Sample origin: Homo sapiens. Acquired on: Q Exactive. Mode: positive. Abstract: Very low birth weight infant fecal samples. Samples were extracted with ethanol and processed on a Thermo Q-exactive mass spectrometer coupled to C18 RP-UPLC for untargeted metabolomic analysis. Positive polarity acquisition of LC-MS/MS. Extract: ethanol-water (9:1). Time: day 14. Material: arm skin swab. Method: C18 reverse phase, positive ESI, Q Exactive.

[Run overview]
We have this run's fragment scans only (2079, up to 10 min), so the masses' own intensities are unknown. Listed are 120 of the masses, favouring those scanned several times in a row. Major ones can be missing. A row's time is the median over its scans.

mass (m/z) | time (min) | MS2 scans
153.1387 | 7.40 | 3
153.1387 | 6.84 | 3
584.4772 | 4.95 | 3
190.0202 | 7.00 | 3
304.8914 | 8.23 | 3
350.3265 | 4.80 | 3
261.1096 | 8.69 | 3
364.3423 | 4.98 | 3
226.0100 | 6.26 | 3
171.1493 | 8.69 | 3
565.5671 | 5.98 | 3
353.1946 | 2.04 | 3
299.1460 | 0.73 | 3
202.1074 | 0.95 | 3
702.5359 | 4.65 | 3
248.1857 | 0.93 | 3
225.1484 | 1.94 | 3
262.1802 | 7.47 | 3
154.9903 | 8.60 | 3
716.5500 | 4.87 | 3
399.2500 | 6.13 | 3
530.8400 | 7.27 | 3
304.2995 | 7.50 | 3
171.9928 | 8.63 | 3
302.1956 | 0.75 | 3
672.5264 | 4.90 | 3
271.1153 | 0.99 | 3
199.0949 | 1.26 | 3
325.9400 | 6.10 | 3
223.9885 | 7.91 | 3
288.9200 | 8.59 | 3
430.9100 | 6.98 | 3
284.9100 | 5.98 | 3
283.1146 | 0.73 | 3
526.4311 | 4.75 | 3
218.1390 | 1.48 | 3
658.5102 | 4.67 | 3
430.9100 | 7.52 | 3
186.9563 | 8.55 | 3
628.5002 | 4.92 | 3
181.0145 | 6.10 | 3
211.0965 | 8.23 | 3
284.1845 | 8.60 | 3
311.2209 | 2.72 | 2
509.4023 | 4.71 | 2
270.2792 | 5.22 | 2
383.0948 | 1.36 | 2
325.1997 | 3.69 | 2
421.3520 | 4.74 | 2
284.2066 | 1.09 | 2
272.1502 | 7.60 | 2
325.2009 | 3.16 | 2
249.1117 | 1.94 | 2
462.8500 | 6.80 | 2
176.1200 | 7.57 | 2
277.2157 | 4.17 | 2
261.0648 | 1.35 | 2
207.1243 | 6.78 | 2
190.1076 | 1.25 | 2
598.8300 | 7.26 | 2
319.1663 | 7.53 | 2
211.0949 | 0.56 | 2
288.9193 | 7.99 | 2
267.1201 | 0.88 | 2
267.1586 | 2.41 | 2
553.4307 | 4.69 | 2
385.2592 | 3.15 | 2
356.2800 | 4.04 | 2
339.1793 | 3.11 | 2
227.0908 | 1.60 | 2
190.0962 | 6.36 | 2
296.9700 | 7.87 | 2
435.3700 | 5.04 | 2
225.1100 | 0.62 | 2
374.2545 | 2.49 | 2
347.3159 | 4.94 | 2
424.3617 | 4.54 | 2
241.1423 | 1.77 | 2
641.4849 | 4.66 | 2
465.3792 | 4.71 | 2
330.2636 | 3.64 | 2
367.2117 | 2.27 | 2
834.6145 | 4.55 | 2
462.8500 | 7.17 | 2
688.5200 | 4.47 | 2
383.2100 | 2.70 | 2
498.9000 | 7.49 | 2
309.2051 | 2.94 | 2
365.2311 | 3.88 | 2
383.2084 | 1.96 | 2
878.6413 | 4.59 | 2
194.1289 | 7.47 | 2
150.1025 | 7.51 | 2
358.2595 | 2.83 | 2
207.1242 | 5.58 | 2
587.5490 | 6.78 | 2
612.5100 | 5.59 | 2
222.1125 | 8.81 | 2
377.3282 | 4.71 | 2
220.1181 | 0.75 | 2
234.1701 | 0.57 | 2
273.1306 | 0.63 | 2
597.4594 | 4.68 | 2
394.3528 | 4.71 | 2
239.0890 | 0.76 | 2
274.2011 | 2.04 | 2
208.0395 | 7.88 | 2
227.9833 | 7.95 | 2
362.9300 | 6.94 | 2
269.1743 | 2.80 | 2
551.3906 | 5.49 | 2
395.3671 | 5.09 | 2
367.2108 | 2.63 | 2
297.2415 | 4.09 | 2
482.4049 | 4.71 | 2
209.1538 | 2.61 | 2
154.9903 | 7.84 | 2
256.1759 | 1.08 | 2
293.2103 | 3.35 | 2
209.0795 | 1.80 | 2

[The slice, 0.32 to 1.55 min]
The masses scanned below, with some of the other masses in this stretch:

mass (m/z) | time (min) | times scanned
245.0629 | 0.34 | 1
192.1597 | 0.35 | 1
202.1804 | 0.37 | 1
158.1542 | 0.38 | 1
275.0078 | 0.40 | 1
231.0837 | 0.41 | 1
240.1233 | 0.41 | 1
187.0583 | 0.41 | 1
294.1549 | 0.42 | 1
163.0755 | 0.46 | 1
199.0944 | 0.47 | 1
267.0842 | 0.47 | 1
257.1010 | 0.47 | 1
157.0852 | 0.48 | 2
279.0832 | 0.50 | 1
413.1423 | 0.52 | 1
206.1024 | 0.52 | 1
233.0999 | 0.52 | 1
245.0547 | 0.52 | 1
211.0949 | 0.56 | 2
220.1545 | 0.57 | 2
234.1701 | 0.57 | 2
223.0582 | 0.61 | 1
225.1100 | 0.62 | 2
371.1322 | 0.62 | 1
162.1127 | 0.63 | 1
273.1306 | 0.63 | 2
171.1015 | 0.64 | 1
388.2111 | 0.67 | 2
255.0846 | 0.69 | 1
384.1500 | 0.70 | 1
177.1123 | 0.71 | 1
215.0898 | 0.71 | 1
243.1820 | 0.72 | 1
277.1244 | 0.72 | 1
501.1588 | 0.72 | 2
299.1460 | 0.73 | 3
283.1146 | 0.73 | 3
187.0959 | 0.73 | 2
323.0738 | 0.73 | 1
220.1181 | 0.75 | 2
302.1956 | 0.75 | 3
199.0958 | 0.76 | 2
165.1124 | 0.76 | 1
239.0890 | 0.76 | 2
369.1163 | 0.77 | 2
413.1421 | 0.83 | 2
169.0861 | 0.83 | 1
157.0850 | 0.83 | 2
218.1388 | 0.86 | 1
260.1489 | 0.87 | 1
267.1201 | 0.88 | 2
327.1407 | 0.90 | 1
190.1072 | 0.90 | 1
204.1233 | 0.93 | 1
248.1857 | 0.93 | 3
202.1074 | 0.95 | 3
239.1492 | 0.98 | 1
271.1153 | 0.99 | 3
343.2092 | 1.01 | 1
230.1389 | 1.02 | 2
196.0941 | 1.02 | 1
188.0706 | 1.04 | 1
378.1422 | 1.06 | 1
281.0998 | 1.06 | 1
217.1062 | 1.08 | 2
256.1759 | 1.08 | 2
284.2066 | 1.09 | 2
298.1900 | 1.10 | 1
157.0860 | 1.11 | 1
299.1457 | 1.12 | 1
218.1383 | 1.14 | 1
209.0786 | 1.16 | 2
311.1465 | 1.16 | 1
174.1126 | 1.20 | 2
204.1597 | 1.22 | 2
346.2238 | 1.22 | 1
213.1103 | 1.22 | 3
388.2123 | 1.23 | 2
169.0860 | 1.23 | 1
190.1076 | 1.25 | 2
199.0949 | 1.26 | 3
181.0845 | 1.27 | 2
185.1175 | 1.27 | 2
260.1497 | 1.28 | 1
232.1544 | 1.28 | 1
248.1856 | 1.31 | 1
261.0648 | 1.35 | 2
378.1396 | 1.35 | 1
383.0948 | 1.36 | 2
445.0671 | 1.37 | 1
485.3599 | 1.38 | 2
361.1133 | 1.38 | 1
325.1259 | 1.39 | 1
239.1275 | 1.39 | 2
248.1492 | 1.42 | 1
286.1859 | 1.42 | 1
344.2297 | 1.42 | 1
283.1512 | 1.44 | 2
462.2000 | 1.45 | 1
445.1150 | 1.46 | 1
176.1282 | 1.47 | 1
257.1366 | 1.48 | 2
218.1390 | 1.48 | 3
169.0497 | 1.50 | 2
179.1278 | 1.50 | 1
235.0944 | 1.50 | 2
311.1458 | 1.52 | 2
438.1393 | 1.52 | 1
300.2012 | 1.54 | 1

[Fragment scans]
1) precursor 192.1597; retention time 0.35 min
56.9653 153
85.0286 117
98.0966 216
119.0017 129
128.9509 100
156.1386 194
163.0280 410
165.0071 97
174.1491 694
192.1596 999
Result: Likely formula C9H21NO3 ([M+H]+, ion C9H22NO3+).
Peaks:
  192.1596 = C9H22NO3+ precursor
  174.1491 = C9H20NO2+ loss of H2O
  156.1386 = C9H18NO+ loss of 2 H2O
  98.0966 = C6H12N+
  85.0286 = C4H5O2+
Possible structures for C9H21NO3 [M+H]+ (probability):
  Triisopropanolamine, CC(O)CN(CC(C)O)CC(C)O, p=0.25
  none of these, p=0.75

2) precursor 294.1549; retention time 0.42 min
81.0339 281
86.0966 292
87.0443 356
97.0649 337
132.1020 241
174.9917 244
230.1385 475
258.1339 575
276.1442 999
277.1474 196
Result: Likely formula C12H23NO7 ([M+H]+, ion C12H24NO7+).
Peaks:
  276.1442 = C12H22NO6+ loss of H2O
  258.1339 = C12H20NO5+ loss of 2 H2O
  230.1385 = C11H20NO4+ loss of CH2O2 + H2O
  132.1020 = C6H14NO2+ loss of C6H10O5
  97.0649 = C6H9O+ loss of C6H15NO6
  87.0443 = C4H7O2+
  86.0966 = C5H12N+
  81.0339 = C5H5O+
Possible structures for C12H23NO7 [M+H]+ (probability):
  CC(C)CC(N)C(=O)OCC(=O)C(O)C(O)C(O)CO, p=0.21
  none of these, p=0.79

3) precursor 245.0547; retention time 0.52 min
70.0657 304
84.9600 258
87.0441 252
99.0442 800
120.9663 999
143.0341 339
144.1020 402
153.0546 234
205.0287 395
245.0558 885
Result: Low-mass fragments fit 87.0441 C4H7O2+, 70.0657 C4H8N+. Commonly read as 70.0657 (proline immonium), though other structures fit.

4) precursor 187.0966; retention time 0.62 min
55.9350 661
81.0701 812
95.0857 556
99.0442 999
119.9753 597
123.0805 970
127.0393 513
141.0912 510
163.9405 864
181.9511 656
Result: Likely formula C9H14O4 ([M+H]+, ion C9H15O4+).
Peaks:
  141.0912 = C8H13O2+ loss of CH2O2
  127.0393 = C6H7O3+ loss of C3H8O
  123.0805 = C8H11O+ loss of CH2O2 + H2O
  99.0442 = C5H7O2+ loss of C4H8O2
  95.0857 = C7H11+ loss of C2H4O4
  81.0701 = C6H9+ loss of C3H6O4

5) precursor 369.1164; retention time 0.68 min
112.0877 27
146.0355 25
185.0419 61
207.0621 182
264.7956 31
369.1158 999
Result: Ion formula C15H22NaO9+; adduct and structure open.
Peaks:
  369.1158 = C15H22NaO9+ precursor
  207.0621 = C9H12NaO4+ loss of C6H10O5
  185.0419 = C6H10NaO5+ loss of C9H12O4
  146.0355 = C9H6O2+•

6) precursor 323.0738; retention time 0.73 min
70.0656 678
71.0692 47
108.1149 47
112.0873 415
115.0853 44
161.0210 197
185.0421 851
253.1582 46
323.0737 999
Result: Losses from the precursor: C6H10O5 to 161.0210. Low-mass fragments fit 70.0656 C4H8N+. Commonly read as 70.0656 (proline immonium), though other structures fit.

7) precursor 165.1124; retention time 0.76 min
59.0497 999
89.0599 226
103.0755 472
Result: [M+H]+ of C7H16O4, probably Triethylene glycol monomethyl ether, COCCOCCOCCO. Class: Organooxygen compounds.
Peaks:
  103.0755 = C5H11O2+ (*CCOCCOC)
  89.0599 = C4H9O2+ loss of C3H8O2
  59.0497 = C3H7O+ loss of C4H10O3
Possible structures for C7H16O4 [M+H]+ (probability):
  Triethylene glycol monomethyl ether, COCCOCCOCCO, p=0.74
  none of these, p=0.26

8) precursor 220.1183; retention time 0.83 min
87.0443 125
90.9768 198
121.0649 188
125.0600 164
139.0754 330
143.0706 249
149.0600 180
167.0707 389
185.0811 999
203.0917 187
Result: Likely formula C9H14O5 ([M+NH4]+, ion C9H18NO5+).
Peaks:
  203.0917 = C9H15O5+ loss of NH3
  185.0811 = C9H13O4+ loss of H2O + NH3
  167.0707 = C9H11O3+ loss of 2 H2O + NH3
  149.0600 = C9H9O2+
  143.0706 = C7H11O3+ loss of C2H7NO2
  139.0754 = C8H11O2+
  125.0600 = C7H9O2+
  121.0649 = C8H9O+
  87.0443 = C4H7O2+ loss of C5H11NO3
Possible structures for C9H14O5 [M+NH4]+ (probability):
  3-hydroxy-4-(6-oxooxan-2-yl)butanoic acid, O=C(O)CC(O)CC1CCCC(=O)O1, p=0.04
  4-oxononanedioic acid, O=C(O)CCCCC(=O)CCC(=O)O, p=0.04
  O=C(O)CCC1CCC(CC(=O)O)O1 (in silico), p=0.03
  none of these, p=0.89

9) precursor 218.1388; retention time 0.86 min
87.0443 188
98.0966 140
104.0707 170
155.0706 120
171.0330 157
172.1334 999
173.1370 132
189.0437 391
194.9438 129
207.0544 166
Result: Ion formula C10H20NO4+; adduct and structure open.
Peaks:
  172.1334 = C9H18NO2+ loss of CH2O2
  155.0706 = C8H11O3+
  104.0707 = C4H10NO2+ loss of C6H10O2
  98.0966 = C6H12N+ loss of C4H8O4
  87.0443 = C4H7O2+ loss of C6H13NO2

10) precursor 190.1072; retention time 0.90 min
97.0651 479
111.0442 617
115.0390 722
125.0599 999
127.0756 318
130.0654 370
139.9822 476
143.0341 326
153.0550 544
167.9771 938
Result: Likely formula C8H12O4 ([M+NH4]+, ion C8H16NO4+).
Peaks:
  127.0756 = C7H11O2+ loss of CH5NO2
  125.0599 = C7H9O2+
  115.0390 = C5H7O3+ loss of C3H9NO
  111.0442 = C6H7O2+
  97.0651 = C6H9O+ loss of C2H7NO3

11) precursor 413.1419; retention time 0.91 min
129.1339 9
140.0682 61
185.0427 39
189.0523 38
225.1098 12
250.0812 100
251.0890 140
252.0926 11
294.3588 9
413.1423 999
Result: Likely formula C17H26O10 ([M+Na]+, ion C17H26NaO10+).
Peaks:
  413.1423 = C17H26NaO10+ precursor
  251.0890 = C11H16NaO5+ loss of C6H10O5
  250.0812 = C11H15NaO5+•
  225.1098 = C10H18NaO4+ loss of C7H8O6
  189.0523 = C9H10NaO3+
  185.0427 = C6H10NaO5+
Possible structures for C17H26O10 [M+Na]+ (probability):
  COc1cc(CC(O)CO)cc(OC)c1OC1OC(CO)C(O)C(O)C1O, p=0.48
  none of these, p=0.52

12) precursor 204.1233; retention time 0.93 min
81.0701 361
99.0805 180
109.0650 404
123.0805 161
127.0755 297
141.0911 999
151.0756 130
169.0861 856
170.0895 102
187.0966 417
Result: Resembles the [M+NH4]+ spectrum of gamma-Octanolactone (CCCCC1CCC(=O)O1, m/z 160.1332); the precursor differs by +CO2. (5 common, 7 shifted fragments) Formula C9H14O4, [M+NH4]+. Treat the relationship as a lead only.
Peaks:
  187.0966 = C9H15O4+ loss of NH3
  169.0861 = C9H13O3+ loss of H2O + NH3
  151.0756 = C9H11O2+ loss of 2 H2O + NH3
  141.0911 = C8H13O2+ loss of CH5NO2
  127.0755 = C7H11O2+ loss of C2H7NO2
  81.0701 = C6H9+ loss of C3H9NO4

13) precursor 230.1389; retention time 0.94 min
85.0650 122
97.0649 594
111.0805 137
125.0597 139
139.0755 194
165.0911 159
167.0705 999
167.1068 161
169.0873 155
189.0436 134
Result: Likely formula C11H16O4 ([M+NH4]+, ion C11H20NO4+).
Peaks:
  167.1068 = C10H15O2+ loss of CH5NO2
  167.0705 = C9H11O3+
  165.0911 = C10H13O2+
  139.0755 = C8H11O2+ loss of C3H9NO2
  125.0597 = C7H9O2+ loss of C4H11NO2
  111.0805 = C7H11O+ loss of C4H9NO3
  97.0649 = C6H9O+ loss of C5H11NO3
  85.0650 = C5H9O+ loss of C6H11NO3

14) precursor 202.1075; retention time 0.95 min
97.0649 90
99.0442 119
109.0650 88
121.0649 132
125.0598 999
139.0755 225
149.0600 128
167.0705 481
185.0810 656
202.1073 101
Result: Ion formula C9H16NO4+; adduct and structure open.
Peaks:
  202.1073 = C9H16NO4+ precursor
  185.0810 = C9H13O4+ loss of NH3
  167.0705 = C9H11O3+ loss of H2O + NH3
  149.0600 = C9H9O2+ loss of 2 H2O + NH3
  139.0755 = C8H11O2+ loss of CH5NO2
  125.0598 = C7H9O2+ loss of C2H7NO2
  121.0649 = C8H9O+
  109.0650 = C7H9O+ loss of C2H7NO3
  99.0442 = C5H7O2+ loss of C4H9NO2
  97.0649 = C6H9O+ loss of C3H7NO3

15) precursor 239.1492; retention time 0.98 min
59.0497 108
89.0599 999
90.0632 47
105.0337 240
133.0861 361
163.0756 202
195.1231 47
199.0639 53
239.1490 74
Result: Ion formula C10H23O6+; adduct and structure open. Class: Organooxygen compounds. May be an in-source fragment.
Peaks:
  239.1490 = C10H23O6+ precursor
  195.1231 = C8H19O5+ loss of C2H4O
  133.0861 = C6H13O3+ loss of C4H10O3
  105.0337 = C7H5O+
  89.0599 = C4H9O2+ loss of C6H14O4
  59.0497 = C3H7O+ loss of C7H16O5

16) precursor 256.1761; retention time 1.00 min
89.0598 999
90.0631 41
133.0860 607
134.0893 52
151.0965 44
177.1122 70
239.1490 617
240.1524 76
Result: pentaethylene glycol, OCCOCCOCCOCCOCCO; C10H22O6, [M+NH4]+. No standard was run. Class: Organooxygen compounds.
Peaks:
  239.1490 = C10H23O6+ loss of NH3
  177.1122 = C8H17O4+ (*CCOCCOCCOCCO)
  151.0965 = C6H15O4+ (*OCCOCCOCCO)
  133.0860 = C6H13O3+ (*CCOCCOCCO)
  89.0598 = C4H9O2+ (*CCOCCO)
Possible structures for C10H22O6 [M+NH4]+ (probability):
  pentaethylene glycol, OCCOCCOCCOCCOCCO, p=0.90
  none of these, p=0.10

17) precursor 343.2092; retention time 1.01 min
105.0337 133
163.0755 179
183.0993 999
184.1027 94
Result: Ion formula C16H32NaO6+; adduct and structure open.
Peaks:
  183.0993 = C8H16NaO3+ loss of C8H16O3
  163.0755 = C10H11O2+
  105.0337 = C7H5O+

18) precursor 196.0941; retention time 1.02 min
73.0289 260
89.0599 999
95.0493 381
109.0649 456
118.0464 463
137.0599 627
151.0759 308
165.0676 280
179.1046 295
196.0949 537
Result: Ion formula C8H15NNaO3+; adduct and structure open. This ion alone may not settle the call.
Peaks:
  196.0949 = C8H15NNaO3+ precursor
  137.0599 = C8H9O2+
  109.0649 = C7H9O+
  95.0493 = C6H7O+
  89.0599 = C4H9O2+ loss of C4H6NNaO
  73.0289 = C3H5O2+ loss of C5H10NNaO

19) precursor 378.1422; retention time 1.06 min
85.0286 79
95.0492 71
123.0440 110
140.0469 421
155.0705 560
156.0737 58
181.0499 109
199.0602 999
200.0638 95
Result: [M+NH4]+ of C15H20O10: Glucosyringic acid, COc1cc(C(=O)O)cc(OC)c1OC1OC(CO)C(O)C(O)C1O, or an isomer much like it. Class: Tannins.
Peaks:
  199.0602 = C9H11O5+ loss of C6H13NO5
  181.0499 = C9H9O4+ loss of C6H15NO6
  155.0705 = C8H11O3+
  140.0469 = C7H8O3+•
  123.0440 = C7H7O2+
  95.0492 = C6H7O+
  85.0286 = C4H5O2+
Possible structures for C15H20O10 [M+NH4]+ (probability):
  Glucosyringic acid, COc1cc(C(=O)O)cc(OC)c1OC1OC(CO)C(O)C(O)C1O, p=0.40
  Benzoic acid + 1O, 2MeO, O-Hex, COc1cc(C(=O)OC2OC(CO)C(O)C(O)C2O)cc(OC)c1O, p=0.12
  none of these, p=0.48

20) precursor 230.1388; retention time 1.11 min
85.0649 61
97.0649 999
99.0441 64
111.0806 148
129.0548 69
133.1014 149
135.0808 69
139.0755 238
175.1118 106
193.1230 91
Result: Likely formula C11H16O4 ([M+NH4]+, ion C11H20NO4+).
Peaks:
  139.0755 = C8H11O2+ loss of C3H9NO2
  135.0808 = C9H11O+
  133.1014 = C10H13+
  129.0548 = C6H9O3+ loss of C5H11NO
  111.0806 = C7H11O+ loss of C4H9NO3
  99.0441 = C5H7O2+ loss of C6H13NO2
  97.0649 = C6H9O+ loss of C5H11NO3
  85.0649 = C5H9O+ loss of C6H11NO3

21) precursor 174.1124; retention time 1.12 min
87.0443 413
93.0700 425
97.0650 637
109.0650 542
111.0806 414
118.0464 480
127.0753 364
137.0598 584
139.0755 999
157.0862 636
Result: Likely formula C8H12O3 ([M+NH4]+, ion C8H16NO3+).
Peaks:
  157.0862 = C8H13O3+ loss of NH3
  139.0755 = C8H11O2+ loss of H2O + NH3
  127.0753 = C7H11O2+ loss of CH5NO
  111.0806 = C7H11O+ loss of CH5NO2
  109.0650 = C7H9O+
  97.0650 = C6H9O+ loss of C2H7NO2
  93.0700 = C7H9+
  87.0443 = C4H7O2+ loss of C4H9NO

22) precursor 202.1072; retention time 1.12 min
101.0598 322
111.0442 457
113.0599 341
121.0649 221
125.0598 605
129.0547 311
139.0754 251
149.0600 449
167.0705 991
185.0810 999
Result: Ion formula C9H16NO4+; adduct and structure open.
Peaks:
  185.0810 = C9H13O4+ loss of NH3
  167.0705 = C9H11O3+ loss of H2O + NH3
  149.0600 = C9H9O2+ loss of 2 H2O + NH3
  139.0754 = C8H11O2+ loss of CH5NO2
  129.0547 = C6H9O3+ loss of C3H7NO
  125.0598 = C7H9O2+ loss of C2H7NO2
  121.0649 = C8H9O+
  113.0599 = C6H9O2+ loss of C3H7NO2
  111.0442 = C6H7O2+ loss of C3H9NO2
  101.0598 = C5H9O2+ loss of C4H7NO2

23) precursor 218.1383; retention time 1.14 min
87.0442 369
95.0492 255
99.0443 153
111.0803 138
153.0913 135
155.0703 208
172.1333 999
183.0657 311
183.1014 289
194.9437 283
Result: Ion formula C10H20NO4+; adduct and structure open. Class: Carboxylic acids and derivatives.
Peaks:
  183.1014 = C10H15O3+ loss of H2O + NH3
  172.1333 = C9H18NO2+ loss of CH2O2
  155.0703 = C8H11O3+
  153.0913 = C9H13O2+
  111.0803 = C7H11O+ loss of C3H9NO3
  99.0443 = C5H7O2+ loss of C5H13NO2
  95.0492 = C6H7O+
  87.0442 = C4H7O2+ loss of C6H13NO2

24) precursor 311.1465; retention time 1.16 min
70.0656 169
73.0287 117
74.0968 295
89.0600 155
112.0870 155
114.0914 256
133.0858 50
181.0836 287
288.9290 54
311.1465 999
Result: Low-mass fragments fit 89.0600 C4H9O2+, 74.0968 C4H12N+, 73.0287 C3H5O2+, 70.0656 C4H8N+. Commonly read as 89.0600 (polyethylene glycol unit), 70.0656 (proline immonium), though other structures fit.

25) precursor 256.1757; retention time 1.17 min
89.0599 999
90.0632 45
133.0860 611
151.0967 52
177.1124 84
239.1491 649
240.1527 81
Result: pentaethylene glycol, OCCOCCOCCOCCOCCO; C10H22O6, [M+NH4]+. No standard was run. Class: Organooxygen compounds.
Peaks:
  239.1491 = C10H23O6+ loss of NH3
  177.1124 = C8H17O4+ (*CCOCCOCCOCCO)
  151.0967 = C6H15O4+ (*OCCOCCOCCO)
  133.0860 = C6H13O3+ (*CCOCCOCCO)
  89.0599 = C4H9O2+ (*CCOCCO)
Possible structures for C10H22O6 [M+NH4]+ (probability):
  pentaethylene glycol, OCCOCCOCCOCCOCCO, p=0.91
  none of these, p=0.09

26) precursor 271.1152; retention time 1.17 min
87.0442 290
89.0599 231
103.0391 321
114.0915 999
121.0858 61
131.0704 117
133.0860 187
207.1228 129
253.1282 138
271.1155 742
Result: Ion formula probably C11H20NaO6+. A better scan would help confirm this.
Peaks:
  271.1155 = C11H20NaO6+ precursor
  207.1228 = C9H19O5+ loss of C2HNaO
  133.0860 = C6H13O3+ loss of C5H7NaO3
  131.0704 = C6H11O3+ loss of C5H9NaO3
  121.0858 = C5H13O3+ loss of C6H7NaO3
  103.0391 = C4H7O3+ loss of C7H13NaO3
  89.0599 = C4H9O2+ loss of C7H11NaO4
  87.0442 = C4H7O2+ loss of C7H13NaO4

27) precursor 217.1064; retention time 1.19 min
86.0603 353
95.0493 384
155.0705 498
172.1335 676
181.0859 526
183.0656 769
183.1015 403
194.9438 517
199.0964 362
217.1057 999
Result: Ion formula probably C10H17O5+. A better scan would help confirm this.
Peaks:
  217.1057 = C10H17O5+ precursor
  199.0964 = C10H15O4+ loss of H2O
  183.0656 = C9H11O4+
  181.0859 = C10H13O3+ loss of 2 H2O
  155.0705 = C8H11O3+ loss of C2H6O2
  95.0493 = C6H7O+ loss of C4H10O4

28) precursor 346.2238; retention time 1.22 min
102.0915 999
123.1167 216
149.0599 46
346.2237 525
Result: Likely formula C17H31NO6 ([M+H]+, ion C17H32NO6+).
Peaks:
  346.2237 = C17H32NO6+ precursor
  149.0599 = C9H9O2+
  123.1167 = C9H15+
  102.0915 = C5H12NO+
Possible structures for C17H31NO6 [M+H]+ (probability):
  CC1(C)CC(OC(=O)CCC(=O)OCCO)CC(C)(C)N1CCO (in silico), p=0.16
  CC1(C)CC(OCCOC(=O)CCC(=O)O)CC(C)(C)N1CCO (in silico), p=0.05
  none of these, p=0.79

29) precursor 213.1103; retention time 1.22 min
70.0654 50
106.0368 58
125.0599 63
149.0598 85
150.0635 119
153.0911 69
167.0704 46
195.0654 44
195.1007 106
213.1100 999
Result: Losses from the precursor: H2O to 195.1007. Low-mass fragments fit 70.0654 C4H8N+. Commonly read as 70.0654 (proline immonium), though other structures fit.

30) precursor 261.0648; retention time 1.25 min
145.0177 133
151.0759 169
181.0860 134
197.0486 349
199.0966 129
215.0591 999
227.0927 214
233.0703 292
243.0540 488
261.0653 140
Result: Reads as metal adduct ion.

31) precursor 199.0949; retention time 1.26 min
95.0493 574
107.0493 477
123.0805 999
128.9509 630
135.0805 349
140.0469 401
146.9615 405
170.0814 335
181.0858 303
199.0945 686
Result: No confident match or formula.

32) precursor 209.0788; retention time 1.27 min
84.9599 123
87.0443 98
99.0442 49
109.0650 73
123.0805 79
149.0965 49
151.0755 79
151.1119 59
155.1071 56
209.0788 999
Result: Likely formula C9H14O4 ([M+Na]+, ion C9H14NaO4+). This ion alone may not settle the call.
Peaks:
  209.0788 = C9H14NaO4+ precursor
  151.0755 = C9H11O2+
  123.0805 = C8H11O+ loss of CH3NaO3
  109.0650 = C7H9O+ loss of C2H5NaO3
  99.0442 = C5H7O2+ loss of C4H7NaO2
  87.0443 = C4H7O2+ loss of C5H7NaO2

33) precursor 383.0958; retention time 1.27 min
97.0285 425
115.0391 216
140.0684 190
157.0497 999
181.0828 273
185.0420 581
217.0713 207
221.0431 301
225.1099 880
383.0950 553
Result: Likely formula C15H20O10 ([M+Na]+, ion C15H20NaO10+).
Peaks:
  383.0950 = C15H20NaO10+ precursor
  221.0431 = C9H10NaO5+ loss of C6H10O5
  217.0713 = C9H13O6+ loss of C6H7NaO4
  185.0420 = C6H10NaO5+ loss of C9H10O5
  181.0828 = C8H14NaO3+
  157.0497 = C7H9O4+
  115.0391 = C5H7O3+
  97.0285 = C5H5O2+

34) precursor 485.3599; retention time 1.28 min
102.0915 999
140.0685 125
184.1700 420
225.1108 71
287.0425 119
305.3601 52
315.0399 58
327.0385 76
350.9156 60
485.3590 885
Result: Ion formula probably C26H49N2O6+. A better scan would help confirm this.
Peaks:
  485.3590 = C26H49N2O6+ precursor
  184.1700 = C11H22NO+
  102.0915 = C5H12NO+
Possible structures for C26H48N2O6 [M+H]+ (probability):
  CC1(C)CC(OC(=O)CCC(=O)OC2CC(C)(C)N(CCO)C(C)(C)C2)CC(C)(C)N1CCO, p=0.30
  CCON1C(C)(C)CC(OC(=O)CCC(=O)OC2CC(C)(C)N(OCC)C(C)(C)C2)CC1(C)C, p=0.12
  CC(O)N1C(C)(C)CC(OC(=O)CCC(=O)OC2CC(C)(C)N(C(C)O)C(C)(C)C2)CC1(C)C, p=0.08
  none of these, p=0.50

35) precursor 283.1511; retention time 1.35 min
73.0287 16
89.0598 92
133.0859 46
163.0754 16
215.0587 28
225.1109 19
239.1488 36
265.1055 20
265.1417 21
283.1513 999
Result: Ion formula probably C13H24NaO5+. A better scan would help confirm this.
Peaks:
  283.1513 = C13H24NaO5+ precursor
  265.1417 = C13H22NaO4+ loss of H2O
  225.1109 = C10H18NaO4+ loss of C3H6O
  163.0754 = C10H11O2+
  133.0859 = C6H13O3+ loss of C7H11NaO2
  89.0598 = C4H9O2+ loss of C9H15NaO3
  73.0287 = C3H5O2+

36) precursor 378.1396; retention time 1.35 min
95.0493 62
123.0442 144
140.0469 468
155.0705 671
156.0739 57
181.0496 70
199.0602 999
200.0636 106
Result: Appears at about the same time as scan 33, and together they fit one molecule, C15H20O10, as [M+Na]+ there and [M+NH4]+ here. [M+NH4]+ of C15H20O10: Glucosyringic acid, COc1cc(C(=O)O)cc(OC)c1OC1OC(CO)C(O)C(O)C1O, or an isomer much like it. Class: Tannins.
Peaks:
  199.0602 = C9H11O5+ loss of C6H13NO5
  181.0496 = C9H9O4+ loss of C6H15NO6
  155.0705 = C8H11O3+
  140.0469 = C7H8O3+•
  123.0442 = C7H7O2+
  95.0493 = C6H7O+
Possible structures for C15H20O10 [M+NH4]+ (probability):
  Glucosyringic acid, COc1cc(C(=O)O)cc(OC)c1OC1OC(CO)C(O)C(O)C1O, p=0.40
  Benzoic acid + 1O, 2MeO, O-Hex, COc1cc(C(=O)OC2OC(CO)C(O)C(O)C2O)cc(OC)c1O, p=0.12
  none of these, p=0.48

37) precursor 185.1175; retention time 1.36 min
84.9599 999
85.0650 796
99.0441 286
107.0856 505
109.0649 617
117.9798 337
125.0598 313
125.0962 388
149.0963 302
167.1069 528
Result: Likely formula C10H16O3 ([M+H]+, ion C10H17O3+).
Peaks:
  167.1069 = C10H15O2+ loss of H2O
  149.0963 = C10H13O+ loss of 2 H2O
  125.0962 = C8H13O+ loss of C2H4O2
  125.0598 = C7H9O2+ loss of C3H8O
  109.0649 = C7H9O+ loss of C3H8O2
  107.0856 = C8H11+ loss of C2H6O3
  99.0441 = C5H7O2+ loss of C5H10O
  85.0650 = C5H9O+ loss of C5H8O2

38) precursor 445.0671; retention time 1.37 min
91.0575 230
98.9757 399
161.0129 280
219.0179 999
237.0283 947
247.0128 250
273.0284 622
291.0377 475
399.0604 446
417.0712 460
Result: Reads as metal adduct ion.

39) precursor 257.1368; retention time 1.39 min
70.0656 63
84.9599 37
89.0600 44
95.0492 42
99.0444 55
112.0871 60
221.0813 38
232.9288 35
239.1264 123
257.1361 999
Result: Losses from the precursor: H2O to 239.1264. Low-mass fragments fit 99.0444 C5H7O2+, 89.0600 C4H9O2+, 70.0656 C4H8N+. Commonly read as 89.0600 (polyethylene glycol unit), 70.0656 (proline immonium), though other structures fit.

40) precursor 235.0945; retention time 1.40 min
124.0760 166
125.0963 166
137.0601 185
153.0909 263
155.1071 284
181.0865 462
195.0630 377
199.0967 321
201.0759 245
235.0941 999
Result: Likely formula C11H16O4 ([M+Na]+, ion C11H16NaO4+). A better scan would help confirm this.
Peaks:
  235.0941 = C11H16NaO4+ precursor
  199.0967 = C10H15O4+ loss of CHNa
  195.0630 = C8H12NaO4+ loss of C3H4
  181.0865 = C10H13O3+ loss of CH3NaO
  155.1071 = C9H15O2+ loss of C2HNaO2
  153.0909 = C9H13O2+ loss of C2H3NaO2
  137.0601 = C8H9O2+ loss of C3H7NaO2
  125.0963 = C8H13O+ loss of C3H3NaO3

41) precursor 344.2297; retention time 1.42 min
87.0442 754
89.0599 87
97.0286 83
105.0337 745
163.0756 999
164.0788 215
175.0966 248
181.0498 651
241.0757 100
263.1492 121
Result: [M+NH4]+ of C14H30O8, probably heptaethylene glycol, OCCOCCOCCOCCOCCOCCOCCO.
Peaks:
  263.1492 = C12H23O6+
  175.0966 = C8H15O4+
  163.0756 = C10H11O2+
  105.0337 = C7H5O+
  97.0286 = C5H5O2+
  89.0599 = C4H9O2+ (*CCOCCO)
  87.0442 = C4H7O2+
Possible structures for C14H30O8 [M+NH4]+ (probability):
  heptaethylene glycol, OCCOCCOCCOCCOCCOCCOCCO, p=0.70
  none of these, p=0.30

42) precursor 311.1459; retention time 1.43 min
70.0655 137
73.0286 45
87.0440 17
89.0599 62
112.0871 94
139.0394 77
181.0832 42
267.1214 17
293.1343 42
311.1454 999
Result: Losses from the precursor: H2O to 293.1343. Low-mass fragments fit 89.0599 C4H9O2+, 87.0440 C4H7O2+, 73.0286 C3H5O2+, 70.0655 C4H8N+. Commonly read as 89.0599 (polyethylene glycol unit), 70.0655 (proline immonium), though other structures fit.

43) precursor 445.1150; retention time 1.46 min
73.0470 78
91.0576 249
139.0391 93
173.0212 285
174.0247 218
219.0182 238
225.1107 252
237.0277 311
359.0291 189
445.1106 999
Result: No annotation.

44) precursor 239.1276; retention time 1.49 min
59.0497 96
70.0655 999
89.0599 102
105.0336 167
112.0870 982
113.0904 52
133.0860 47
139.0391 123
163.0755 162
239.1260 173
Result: Low-mass fragments fit 89.0599 C4H9O2+, 70.0655 C4H8N+, 59.0497 C3H7O+. Commonly read as 70.0655 (proline immonium), though other structures fit.

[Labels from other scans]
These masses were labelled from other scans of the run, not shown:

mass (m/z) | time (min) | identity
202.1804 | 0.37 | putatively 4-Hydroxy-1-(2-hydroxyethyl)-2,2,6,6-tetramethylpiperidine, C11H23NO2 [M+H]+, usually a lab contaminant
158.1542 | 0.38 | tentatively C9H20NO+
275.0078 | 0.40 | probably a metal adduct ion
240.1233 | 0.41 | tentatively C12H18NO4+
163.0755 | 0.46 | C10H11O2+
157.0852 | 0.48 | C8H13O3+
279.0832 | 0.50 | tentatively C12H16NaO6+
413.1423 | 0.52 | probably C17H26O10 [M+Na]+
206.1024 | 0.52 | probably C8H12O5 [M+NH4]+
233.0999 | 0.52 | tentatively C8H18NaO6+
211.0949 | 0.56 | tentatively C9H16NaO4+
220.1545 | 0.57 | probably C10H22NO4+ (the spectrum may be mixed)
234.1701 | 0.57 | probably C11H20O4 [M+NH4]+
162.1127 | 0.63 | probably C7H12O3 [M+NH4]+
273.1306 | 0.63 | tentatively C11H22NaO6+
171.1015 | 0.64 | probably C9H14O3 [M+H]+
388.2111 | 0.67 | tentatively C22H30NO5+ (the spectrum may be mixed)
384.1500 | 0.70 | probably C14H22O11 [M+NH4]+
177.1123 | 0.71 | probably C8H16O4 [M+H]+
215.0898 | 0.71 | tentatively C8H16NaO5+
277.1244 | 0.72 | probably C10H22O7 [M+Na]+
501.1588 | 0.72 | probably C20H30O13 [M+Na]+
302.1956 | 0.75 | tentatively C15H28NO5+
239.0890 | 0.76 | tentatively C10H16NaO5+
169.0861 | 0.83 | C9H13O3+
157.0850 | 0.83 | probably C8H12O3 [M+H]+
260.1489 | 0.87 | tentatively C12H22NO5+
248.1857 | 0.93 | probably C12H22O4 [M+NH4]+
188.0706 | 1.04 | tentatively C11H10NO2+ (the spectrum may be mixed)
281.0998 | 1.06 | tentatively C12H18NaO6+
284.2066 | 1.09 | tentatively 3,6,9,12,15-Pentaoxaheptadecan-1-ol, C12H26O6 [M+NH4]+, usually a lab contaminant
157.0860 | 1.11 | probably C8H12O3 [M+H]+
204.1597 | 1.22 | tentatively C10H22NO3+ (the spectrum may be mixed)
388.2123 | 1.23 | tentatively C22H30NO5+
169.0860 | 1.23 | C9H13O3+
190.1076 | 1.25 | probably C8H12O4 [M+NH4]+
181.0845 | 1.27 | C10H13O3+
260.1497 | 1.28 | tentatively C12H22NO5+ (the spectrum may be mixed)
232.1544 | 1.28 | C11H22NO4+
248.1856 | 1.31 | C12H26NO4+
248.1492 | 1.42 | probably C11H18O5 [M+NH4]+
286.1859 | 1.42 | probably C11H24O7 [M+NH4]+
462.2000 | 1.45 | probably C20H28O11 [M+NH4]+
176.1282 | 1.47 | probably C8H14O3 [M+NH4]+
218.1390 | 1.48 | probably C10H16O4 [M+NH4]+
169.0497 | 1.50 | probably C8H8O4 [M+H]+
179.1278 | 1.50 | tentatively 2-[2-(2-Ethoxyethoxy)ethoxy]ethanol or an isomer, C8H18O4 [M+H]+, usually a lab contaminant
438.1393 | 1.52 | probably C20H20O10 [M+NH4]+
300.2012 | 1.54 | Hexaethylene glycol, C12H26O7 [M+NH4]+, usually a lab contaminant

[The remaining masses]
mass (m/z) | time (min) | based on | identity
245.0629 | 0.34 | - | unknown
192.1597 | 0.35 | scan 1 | probably C9H21NO3 [M+H]+
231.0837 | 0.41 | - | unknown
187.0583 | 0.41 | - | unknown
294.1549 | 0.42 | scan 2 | probably C12H23NO7 [M+H]+
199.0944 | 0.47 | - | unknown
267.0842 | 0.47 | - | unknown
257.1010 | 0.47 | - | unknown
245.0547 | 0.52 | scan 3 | unknown
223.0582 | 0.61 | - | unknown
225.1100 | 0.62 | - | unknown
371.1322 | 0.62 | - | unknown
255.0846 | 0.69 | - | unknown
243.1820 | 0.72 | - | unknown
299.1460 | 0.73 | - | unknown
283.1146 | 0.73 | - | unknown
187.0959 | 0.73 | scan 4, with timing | probably C9H14O4 [M+H]+, though it may just be [M+Na]+ of the molecule that gives 165.1124 (likely Triethylene glycol monomethyl ether), usually a lab contaminant
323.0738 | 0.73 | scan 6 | unknown
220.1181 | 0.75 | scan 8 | probably C9H14O5 [M+NH4]+
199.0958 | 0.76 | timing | probably [M+Na]+ of the molecule that gives 177.1123 (C8H16O4)
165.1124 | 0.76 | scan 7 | likely Triethylene glycol monomethyl ether, C7H16O4 [M+H]+, usually a lab contaminant
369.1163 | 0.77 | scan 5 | C15H22NaO9+
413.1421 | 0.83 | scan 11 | probably C17H26O10 [M+Na]+
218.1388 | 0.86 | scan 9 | C10H20NO4+
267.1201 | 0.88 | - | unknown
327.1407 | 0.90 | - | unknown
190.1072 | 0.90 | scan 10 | probably C8H12O4 [M+NH4]+
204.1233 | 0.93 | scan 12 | probably C9H14O4 [M+NH4]+
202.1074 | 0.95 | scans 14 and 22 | C9H16NO4+
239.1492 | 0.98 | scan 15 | C10H23O6+
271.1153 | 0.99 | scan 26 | tentatively C11H20NaO6+
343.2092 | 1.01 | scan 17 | C16H32NaO6+
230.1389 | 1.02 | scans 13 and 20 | probably C11H16O4 [M+NH4]+
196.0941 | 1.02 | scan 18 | probably C8H15NNaO3+
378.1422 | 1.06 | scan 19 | Glucosyringic acid or an isomer, C15H20O10 [M+NH4]+
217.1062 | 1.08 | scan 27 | tentatively C10H17O5+
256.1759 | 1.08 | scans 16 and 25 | pentaethylene glycol, C10H22O6 [M+NH4]+, usually a lab contaminant
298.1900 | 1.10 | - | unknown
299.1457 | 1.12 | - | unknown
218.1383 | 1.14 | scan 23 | C10H20NO4+
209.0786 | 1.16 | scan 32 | probably C9H14O4 [M+Na]+
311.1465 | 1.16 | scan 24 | unknown
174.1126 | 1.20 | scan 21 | probably C8H12O3 [M+NH4]+
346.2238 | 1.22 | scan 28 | probably C17H31NO6 [M+H]+
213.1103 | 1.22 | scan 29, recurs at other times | unknown (perhaps background, or a peak's tail)
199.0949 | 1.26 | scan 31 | unknown
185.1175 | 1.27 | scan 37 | probably C10H16O3 [M+H]+
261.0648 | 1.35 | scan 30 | probably a metal adduct ion
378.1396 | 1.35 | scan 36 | Glucosyringic acid or an isomer, C15H20O10 [M+NH4]+
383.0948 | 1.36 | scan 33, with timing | probably [M+Na]+ of the molecule that gives 378.1396 (Glucosyringic acid or an isomer)
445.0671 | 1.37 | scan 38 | probably a metal adduct ion
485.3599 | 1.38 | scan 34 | tentatively C26H49N2O6+
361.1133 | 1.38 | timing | probably [M+H]+ of the molecule that gives 378.1396 (Glucosyringic acid or an isomer)
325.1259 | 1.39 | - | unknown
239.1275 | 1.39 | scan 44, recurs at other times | unknown (perhaps background, or a peak's tail)
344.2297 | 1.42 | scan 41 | likely heptaethylene glycol, C14H30O8 [M+NH4]+, usually a lab contaminant
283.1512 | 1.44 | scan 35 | tentatively C13H24NaO5+
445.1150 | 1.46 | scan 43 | unknown
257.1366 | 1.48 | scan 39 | unknown
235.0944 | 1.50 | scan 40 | probably C11H16O4 [M+Na]+
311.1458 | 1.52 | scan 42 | unknown

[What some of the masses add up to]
- At 0.71 min, 2 masses probably come from one molecule, C8H16O4: 177.1123 [M+H]+ and 199.0958 [M+Na]+.
- At 1.35 min, 3 masses probably come from one molecule, Glucosyringic acid or an isomer (C15H20O10): 378.1396 [M+NH4]+, 361.1133 [M+H]+ and 383.0948 [M+Na]+.